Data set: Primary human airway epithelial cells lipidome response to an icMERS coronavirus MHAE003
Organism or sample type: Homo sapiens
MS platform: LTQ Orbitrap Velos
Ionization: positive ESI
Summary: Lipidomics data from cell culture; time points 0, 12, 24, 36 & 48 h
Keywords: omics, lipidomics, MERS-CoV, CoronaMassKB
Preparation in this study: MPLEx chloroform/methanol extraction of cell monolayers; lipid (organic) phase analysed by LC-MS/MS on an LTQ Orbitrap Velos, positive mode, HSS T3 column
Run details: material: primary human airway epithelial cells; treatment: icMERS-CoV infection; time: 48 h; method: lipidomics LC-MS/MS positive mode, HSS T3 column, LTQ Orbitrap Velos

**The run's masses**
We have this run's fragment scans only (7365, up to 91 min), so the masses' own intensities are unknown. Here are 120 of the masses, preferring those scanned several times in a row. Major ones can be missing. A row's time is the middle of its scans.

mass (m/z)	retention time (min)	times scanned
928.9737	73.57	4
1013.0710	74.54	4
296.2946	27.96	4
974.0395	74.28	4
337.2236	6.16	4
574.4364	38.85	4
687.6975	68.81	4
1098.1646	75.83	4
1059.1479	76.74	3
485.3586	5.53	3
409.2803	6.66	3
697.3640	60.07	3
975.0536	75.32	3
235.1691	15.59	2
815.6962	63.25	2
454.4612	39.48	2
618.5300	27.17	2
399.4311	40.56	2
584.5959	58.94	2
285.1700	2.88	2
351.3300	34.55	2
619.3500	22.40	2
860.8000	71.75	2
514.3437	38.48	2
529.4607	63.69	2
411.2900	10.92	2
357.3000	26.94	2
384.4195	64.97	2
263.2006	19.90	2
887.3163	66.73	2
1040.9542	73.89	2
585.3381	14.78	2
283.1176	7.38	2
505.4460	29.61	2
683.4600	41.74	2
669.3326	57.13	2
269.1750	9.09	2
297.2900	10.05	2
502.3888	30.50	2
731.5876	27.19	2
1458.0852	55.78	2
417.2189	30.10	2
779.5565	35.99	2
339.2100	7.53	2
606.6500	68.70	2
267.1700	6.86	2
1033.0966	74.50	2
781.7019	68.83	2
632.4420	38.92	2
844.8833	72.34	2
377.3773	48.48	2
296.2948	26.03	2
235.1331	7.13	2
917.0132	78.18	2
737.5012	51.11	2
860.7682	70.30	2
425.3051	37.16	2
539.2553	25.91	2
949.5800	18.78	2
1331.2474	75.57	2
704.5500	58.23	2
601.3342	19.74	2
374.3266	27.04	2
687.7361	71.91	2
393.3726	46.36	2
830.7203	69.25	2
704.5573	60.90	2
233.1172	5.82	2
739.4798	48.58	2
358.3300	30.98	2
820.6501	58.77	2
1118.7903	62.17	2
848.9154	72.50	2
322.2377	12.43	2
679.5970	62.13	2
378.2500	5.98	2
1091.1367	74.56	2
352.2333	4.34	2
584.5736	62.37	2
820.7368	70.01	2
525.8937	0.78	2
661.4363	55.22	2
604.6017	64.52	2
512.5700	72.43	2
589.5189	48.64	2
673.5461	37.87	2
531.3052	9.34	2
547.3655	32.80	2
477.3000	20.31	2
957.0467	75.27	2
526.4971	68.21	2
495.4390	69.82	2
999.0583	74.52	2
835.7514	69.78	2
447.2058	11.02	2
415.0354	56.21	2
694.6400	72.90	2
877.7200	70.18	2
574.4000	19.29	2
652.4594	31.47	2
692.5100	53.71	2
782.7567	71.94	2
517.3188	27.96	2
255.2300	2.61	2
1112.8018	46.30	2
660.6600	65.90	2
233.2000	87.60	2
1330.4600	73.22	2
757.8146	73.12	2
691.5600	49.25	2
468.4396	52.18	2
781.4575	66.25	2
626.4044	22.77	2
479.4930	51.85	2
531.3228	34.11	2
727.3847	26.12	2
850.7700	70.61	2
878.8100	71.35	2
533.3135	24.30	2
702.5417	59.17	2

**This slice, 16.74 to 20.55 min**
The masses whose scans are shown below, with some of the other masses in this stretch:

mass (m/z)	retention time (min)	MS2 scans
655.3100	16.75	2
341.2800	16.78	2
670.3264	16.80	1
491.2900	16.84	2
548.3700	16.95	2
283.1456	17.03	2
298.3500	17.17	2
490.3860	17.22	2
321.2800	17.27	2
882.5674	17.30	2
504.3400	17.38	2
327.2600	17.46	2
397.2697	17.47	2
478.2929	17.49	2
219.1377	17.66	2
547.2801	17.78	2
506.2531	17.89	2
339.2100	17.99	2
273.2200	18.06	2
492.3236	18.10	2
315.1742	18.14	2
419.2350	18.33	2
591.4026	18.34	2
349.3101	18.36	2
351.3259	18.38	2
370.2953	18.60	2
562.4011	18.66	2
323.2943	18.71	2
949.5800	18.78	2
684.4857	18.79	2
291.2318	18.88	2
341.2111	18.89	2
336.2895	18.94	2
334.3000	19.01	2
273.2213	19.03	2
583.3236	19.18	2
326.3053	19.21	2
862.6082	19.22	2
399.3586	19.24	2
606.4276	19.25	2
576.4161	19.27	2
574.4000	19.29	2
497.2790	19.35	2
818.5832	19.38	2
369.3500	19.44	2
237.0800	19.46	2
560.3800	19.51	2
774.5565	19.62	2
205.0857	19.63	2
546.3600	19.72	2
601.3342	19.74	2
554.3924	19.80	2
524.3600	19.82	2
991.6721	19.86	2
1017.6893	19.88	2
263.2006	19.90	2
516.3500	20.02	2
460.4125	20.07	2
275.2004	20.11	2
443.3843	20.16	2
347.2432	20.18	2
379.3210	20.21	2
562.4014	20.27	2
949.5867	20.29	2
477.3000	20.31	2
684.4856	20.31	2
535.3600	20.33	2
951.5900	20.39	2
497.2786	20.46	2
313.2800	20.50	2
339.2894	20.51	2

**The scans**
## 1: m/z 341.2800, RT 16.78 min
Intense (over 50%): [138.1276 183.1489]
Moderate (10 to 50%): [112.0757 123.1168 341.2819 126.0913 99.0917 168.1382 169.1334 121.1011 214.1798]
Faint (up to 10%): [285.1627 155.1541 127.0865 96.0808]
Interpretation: Ion formula probably C19H37N2O3+.
Peak assignments:
- 341.2819 C19H37N2O3+ (precursor)
- 214.1798 C12H24NO2+
- 183.1489 C10H19N2O+
- 169.1334 C9H17N2O+
- 168.1382 C10H18NO+
- 155.1541 C9H19N2+
- 138.1276 C9H16N+
- 127.0865 C6H11N2O+
- 126.0913 C7H12NO+
- 123.1168 C9H15+
- 121.1011 C9H13+
- 112.0757 C6H10NO+
- 99.0917 C5H11N2+
- 96.0808 C6H10N+

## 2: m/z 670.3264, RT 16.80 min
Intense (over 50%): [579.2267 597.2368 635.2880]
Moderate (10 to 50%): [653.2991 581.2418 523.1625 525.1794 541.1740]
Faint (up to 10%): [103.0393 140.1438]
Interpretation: Losses from the precursor: NH3 to 653.2991, H2O + NH3 to 635.2880. Fragments with one fitting formula: 103.0393 C4H7O3+. No formula scored well. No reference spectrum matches.

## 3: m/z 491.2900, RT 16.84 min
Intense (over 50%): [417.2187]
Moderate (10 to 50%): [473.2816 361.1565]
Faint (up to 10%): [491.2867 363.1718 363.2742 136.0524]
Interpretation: Losses from the precursor: H2O to 473.2816. Candidate ion formulas, none certain: C30H39N2O4+, score 0.90. Top candidate: [M+H]+ of C30H38N2O4. Under C30H39N2O4+: assigned ions: 473.2816 C30H37N2O3+, 417.2187 C26H29N2O3+, 361.1565 C22H21N2O3+. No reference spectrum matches.

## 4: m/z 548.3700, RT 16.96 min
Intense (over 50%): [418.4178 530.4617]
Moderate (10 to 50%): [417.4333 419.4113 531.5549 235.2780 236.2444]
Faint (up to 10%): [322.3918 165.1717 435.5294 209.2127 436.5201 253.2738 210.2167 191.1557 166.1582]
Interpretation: Ion formula probably C28H55NO7P+. A better scan would help confirm this. Much of the strong signal is not assigned to this ion.

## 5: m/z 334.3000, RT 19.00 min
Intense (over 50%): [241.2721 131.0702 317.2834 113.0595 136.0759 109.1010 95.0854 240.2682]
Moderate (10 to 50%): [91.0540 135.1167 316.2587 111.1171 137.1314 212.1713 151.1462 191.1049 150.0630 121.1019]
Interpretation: Fragments with one fitting formula: 121.1019 C9H13+, 111.1171 C8H15+, 109.1010 C8H13+, 95.0854 C7H11+, 91.0540 C7H7+. Often a marker: 91.0540 (benzyl or tropylium); isomers are possible. No formula scored well. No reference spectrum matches.

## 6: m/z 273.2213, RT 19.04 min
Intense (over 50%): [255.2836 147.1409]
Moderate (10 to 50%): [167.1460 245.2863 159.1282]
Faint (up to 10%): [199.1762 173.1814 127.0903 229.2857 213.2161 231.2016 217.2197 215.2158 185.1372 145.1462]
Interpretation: Ion formula C19H29O+; adduct and structure open. A better scan would help confirm this. Much of the strong signal is not assigned to this ion.

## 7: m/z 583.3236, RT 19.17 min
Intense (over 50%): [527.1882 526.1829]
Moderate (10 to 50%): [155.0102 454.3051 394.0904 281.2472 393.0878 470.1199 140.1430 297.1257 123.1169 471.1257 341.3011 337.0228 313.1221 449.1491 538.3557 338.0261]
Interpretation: Fragments with one fitting formula: 140.1430 C9H18N+, 123.1169 C9H15+. No formula scored well. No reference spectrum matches.

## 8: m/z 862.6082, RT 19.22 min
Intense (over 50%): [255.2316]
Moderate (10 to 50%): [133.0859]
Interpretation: [M+NH4]+ of C42H84O16; probably CCCCCCCCCCCCCC(=O)OCCOCCOCCOCCOCCOCCOCCOCCOCCOCCOCCOCCOCCOCCO or a near isomer. Class: Fatty Acyls.
Peak assignments:
- 255.2316 C16H31O2+
- 133.0859 C6H13O3+

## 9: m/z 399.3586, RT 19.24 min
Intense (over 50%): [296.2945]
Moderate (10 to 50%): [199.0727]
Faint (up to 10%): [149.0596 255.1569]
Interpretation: [M+H]+ of C23H46N2O3; probably pendecamaine, CCCCCCCCCCCCCCCC(=O)NCCC[N+](C)(C)CC(=O)[O-] or a near isomer. Class: Carboxylic acids and derivatives.
Peak assignments:
- 296.2945 C19H38NO+
- 149.0596 C9H9O2+

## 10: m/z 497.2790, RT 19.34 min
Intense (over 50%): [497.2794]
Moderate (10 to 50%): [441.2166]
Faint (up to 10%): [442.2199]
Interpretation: Likely formula C28H43O4P ([M+Na]+, ion C28H43NaO4P+). This ion alone may not settle the call.
Peak assignments:
- 497.2794 C28H43NaO4P+ (precursor)
- 441.2166 C24H35NaO4P+ (C4H8 lost)

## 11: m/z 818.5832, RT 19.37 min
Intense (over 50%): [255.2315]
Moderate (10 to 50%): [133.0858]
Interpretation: [M+NH4]+ of C40H80O15; probably CCCCCCCCCCCCCC(=O)OCCOCCOCCOCCOCCOCCOCCOCCOCCOCCOCCOCCOCCO or a near isomer. Class: Fatty Acyls.
Peak assignments:
- 255.2315 C16H31O2+
- 133.0858 C6H13O3+

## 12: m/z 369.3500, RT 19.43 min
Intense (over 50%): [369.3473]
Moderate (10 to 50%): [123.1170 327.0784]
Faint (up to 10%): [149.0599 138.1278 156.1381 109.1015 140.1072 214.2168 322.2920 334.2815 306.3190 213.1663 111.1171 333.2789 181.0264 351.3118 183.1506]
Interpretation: Fragments with one fitting formula: 138.1278 C9H16N+, 123.1170 C9H15+, 111.1171 C8H15+, 109.1015 C8H13+. No formula scored well. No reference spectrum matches.

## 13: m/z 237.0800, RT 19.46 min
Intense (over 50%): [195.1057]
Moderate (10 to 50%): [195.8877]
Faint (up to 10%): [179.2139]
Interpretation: Ion formula probably C10H13N4OS+. Much of the strong signal is not assigned to this ion.

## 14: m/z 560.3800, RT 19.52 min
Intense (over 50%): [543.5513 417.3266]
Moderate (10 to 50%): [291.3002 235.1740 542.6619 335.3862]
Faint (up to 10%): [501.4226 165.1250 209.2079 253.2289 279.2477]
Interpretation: Ion formula probably C29H54NO9+. A better scan would help confirm this. Much of the strong signal is not assigned to this ion.

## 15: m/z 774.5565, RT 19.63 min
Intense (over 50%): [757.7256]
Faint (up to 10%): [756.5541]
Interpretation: Ion formula C38H80NO14+; adduct and structure open. A better scan would help confirm this. Much of the strong signal is not assigned to this ion.

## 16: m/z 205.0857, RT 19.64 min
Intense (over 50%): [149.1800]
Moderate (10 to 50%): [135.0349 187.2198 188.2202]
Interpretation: Ion formula C12H13O3+; adduct and structure open. A better scan would help confirm this. Much of the strong signal is not assigned to this ion.

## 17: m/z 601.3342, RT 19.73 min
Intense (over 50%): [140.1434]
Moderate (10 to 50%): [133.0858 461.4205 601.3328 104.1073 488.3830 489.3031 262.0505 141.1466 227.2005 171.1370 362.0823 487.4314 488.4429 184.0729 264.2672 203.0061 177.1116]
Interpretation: Fragments with one fitting formula: 140.1434 C9H18N+, 104.1073 C5H14NO+. Often a marker: 104.1073 (choline); isomers are possible. No formula scored well. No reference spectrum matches.

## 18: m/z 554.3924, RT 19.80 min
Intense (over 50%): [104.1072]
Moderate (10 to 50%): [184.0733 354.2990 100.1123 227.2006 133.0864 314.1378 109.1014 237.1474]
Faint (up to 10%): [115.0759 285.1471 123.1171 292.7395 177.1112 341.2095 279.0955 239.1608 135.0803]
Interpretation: Fragments with one fitting formula: 133.0864 C6H13O3+, 123.1171 C9H15+, 115.0759 C6H11O2+, 109.1014 C8H13+, 104.1072 C5H14NO+, 100.1123 C6H14N+. Often a marker: 104.1072 (choline); isomers are possible. No formula scored well. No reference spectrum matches.

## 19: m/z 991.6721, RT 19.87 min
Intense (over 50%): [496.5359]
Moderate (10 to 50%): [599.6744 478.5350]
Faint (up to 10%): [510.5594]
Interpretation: Ion formula C48H101N2O14P2+; adduct and structure open. A better scan would help confirm this.
Peak assignments:
- 510.5594 C34H72NO+
- 478.5350 C33H68N+

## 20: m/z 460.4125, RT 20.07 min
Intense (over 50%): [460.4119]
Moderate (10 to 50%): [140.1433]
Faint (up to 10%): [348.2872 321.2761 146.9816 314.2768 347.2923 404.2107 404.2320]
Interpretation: Ion formula probably C30H54NO2+. A better scan would help confirm this.

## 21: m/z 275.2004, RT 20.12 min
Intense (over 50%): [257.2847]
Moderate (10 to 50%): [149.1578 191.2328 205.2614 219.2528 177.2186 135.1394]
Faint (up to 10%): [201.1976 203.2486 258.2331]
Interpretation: Ion formula C18H27O2+; adduct and structure open. A better scan would help confirm this. Much of the strong signal is not assigned to this ion.

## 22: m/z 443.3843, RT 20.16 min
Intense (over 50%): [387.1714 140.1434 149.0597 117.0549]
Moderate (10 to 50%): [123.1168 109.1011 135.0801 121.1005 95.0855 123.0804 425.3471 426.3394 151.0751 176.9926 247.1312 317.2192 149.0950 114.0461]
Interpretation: Fragments with one fitting formula: 140.1434 C9H18N+, 123.1168 C9H15+, 117.0549 C5H9O3+, 109.1011 C8H13+, 95.0855 C7H11+. No formula scored well. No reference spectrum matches.

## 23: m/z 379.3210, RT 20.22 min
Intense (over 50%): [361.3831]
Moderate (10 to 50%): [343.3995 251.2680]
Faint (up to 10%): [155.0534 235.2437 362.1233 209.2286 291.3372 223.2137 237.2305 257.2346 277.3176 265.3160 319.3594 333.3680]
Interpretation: Ion formula C24H43O3+; adduct and structure open. A better scan would help confirm this. Much of the strong signal is not assigned to this ion.

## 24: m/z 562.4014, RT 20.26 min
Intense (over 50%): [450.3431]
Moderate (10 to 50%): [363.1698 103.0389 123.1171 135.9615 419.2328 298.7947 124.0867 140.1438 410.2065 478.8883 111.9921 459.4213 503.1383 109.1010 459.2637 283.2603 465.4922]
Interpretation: Fragments with one fitting formula: 140.1438 C9H18N+, 123.1171 C9H15+, 109.1010 C8H13+, 103.0389 C4H7O3+. No formula scored well. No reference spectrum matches.

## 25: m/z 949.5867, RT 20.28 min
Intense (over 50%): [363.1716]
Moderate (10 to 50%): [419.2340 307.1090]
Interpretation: Ion formula probably C56H87O8P2+.

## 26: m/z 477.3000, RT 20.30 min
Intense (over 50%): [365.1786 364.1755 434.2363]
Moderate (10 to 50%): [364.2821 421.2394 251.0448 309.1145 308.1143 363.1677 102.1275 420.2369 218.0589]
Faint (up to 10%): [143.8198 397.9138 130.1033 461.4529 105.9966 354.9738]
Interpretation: Losses from the precursor: C4H8 to 421.2394. Fragments with one fitting formula: 102.1275 C6H16N+. No formula scored well. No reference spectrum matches.

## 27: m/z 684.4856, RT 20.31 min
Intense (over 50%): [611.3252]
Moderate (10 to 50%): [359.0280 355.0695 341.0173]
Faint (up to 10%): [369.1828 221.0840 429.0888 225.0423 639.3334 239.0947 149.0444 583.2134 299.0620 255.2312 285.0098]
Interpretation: Likely siloxane background ion.

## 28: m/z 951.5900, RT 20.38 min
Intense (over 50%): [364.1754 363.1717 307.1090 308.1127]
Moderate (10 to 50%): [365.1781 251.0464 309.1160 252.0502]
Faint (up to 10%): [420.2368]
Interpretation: Ion formula probably C56H87O8P2+. What was isolated is the M+2 isotope of that ion.

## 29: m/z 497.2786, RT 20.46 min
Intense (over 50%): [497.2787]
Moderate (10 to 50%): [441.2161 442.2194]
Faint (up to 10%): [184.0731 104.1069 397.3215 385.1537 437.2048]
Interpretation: [M+Na]+ of C28H43O4P; best candidate, uncertain: bis(2,4-ditert-butylphenyl) hydrogen phosphate, CC(C)(C)c1ccc(OP(=O)(O)Oc2ccc(C(C)(C)C)cc2C(C)(C)C)c(C(C)(C)C)c1. Class: Organic phosphoric acids and derivatives. This ion alone may not settle the call.
Peak assignments:
- 497.2787 C28H43NaO4P+ (precursor)
- 441.2161 C24H35NaO4P+ (C4H8 lost)
- 385.1537 C20H27NaO4P+

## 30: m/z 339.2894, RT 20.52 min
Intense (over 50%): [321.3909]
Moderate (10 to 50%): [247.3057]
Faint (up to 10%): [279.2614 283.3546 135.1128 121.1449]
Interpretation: Ion formula C21H39O3+; adduct and structure open. A better scan would help confirm this. Much of the strong signal is not assigned to this ion.

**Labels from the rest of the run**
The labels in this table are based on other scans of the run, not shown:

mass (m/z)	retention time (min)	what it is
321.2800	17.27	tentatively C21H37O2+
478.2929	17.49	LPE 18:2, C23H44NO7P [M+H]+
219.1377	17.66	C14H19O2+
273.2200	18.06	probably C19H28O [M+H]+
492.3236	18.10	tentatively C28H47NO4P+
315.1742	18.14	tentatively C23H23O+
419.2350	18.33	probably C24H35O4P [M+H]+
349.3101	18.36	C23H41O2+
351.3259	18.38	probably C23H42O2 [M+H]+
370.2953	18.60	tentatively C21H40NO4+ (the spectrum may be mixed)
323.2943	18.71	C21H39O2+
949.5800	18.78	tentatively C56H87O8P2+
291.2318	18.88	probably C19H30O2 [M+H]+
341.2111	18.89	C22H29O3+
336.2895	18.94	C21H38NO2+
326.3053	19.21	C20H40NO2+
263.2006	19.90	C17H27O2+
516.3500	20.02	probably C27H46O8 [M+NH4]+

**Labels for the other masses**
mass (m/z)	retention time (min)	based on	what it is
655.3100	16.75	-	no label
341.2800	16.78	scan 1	tentatively C19H37N2O3+
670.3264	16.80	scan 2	no label
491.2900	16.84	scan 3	no label
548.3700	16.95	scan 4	tentatively C28H55NO7P+ (the spectrum may be mixed)
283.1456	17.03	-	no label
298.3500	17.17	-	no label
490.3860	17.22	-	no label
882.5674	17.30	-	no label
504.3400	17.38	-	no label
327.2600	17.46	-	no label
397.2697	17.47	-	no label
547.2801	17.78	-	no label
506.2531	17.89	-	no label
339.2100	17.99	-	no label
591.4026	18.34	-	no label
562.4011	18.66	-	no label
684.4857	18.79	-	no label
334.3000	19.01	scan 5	no label
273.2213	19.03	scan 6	probably C19H29O+ (the spectrum may be mixed)
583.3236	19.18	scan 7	no label
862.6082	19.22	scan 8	likely CCCCCCCCCCCCCC(=O)OCCOCCOCCOCCOCCOCCOCCOCCOCCOCCOCCOCCOCCOCCO or an isomer, C42H84O16 [M+NH4]+, usually a lab contaminant
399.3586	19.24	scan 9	likely pendecamaine or an isomer, C23H46N2O3 [M+H]+, usually a lab contaminant
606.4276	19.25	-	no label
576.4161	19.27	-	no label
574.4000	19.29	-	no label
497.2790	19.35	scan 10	probably C28H43O4P [M+Na]+
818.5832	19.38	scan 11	likely CCCCCCCCCCCCCC(=O)OCCOCCOCCOCCOCCOCCOCCOCCOCCOCCOCCOCCOCCO or an isomer, C40H80O15 [M+NH4]+, usually a lab contaminant
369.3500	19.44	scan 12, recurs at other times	no label (perhaps background, or a peak's tail)
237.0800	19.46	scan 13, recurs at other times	tentatively C10H13N4OS+ (the spectrum may be mixed) (perhaps background, or a peak's tail)
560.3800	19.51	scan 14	tentatively C29H54NO9+ (the spectrum may be mixed)
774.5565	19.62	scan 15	probably C38H80NO14+ (the spectrum may be mixed)
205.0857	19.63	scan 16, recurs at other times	probably C12H13O3+ (the spectrum may be mixed) (perhaps background, or a peak's tail)
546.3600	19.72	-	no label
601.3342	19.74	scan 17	no label
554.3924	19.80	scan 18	no label
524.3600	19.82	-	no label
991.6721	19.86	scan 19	probably C48H101N2O14P2+
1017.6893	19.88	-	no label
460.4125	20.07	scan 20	tentatively C30H54NO2+
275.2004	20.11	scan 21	probably C18H27O2+ (the spectrum may be mixed)
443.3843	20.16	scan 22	no label
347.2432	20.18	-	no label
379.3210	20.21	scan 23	probably C24H43O3+ (the spectrum may be mixed)
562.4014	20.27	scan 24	no label
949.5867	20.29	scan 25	tentatively C56H87O8P2+
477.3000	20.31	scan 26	no label
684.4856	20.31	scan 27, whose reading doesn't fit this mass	no label
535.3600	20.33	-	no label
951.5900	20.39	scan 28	perhaps an isotope peak of C56H87O8P2+
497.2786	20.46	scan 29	tentatively bis(2,4-ditert-butylphenyl) hydrogen phosphate, C28H43O4P [M+Na]+, usually a lab contaminant
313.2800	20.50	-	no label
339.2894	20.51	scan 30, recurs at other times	probably C21H39O3+ (the spectrum may be mixed) (perhaps background, or a peak's tail)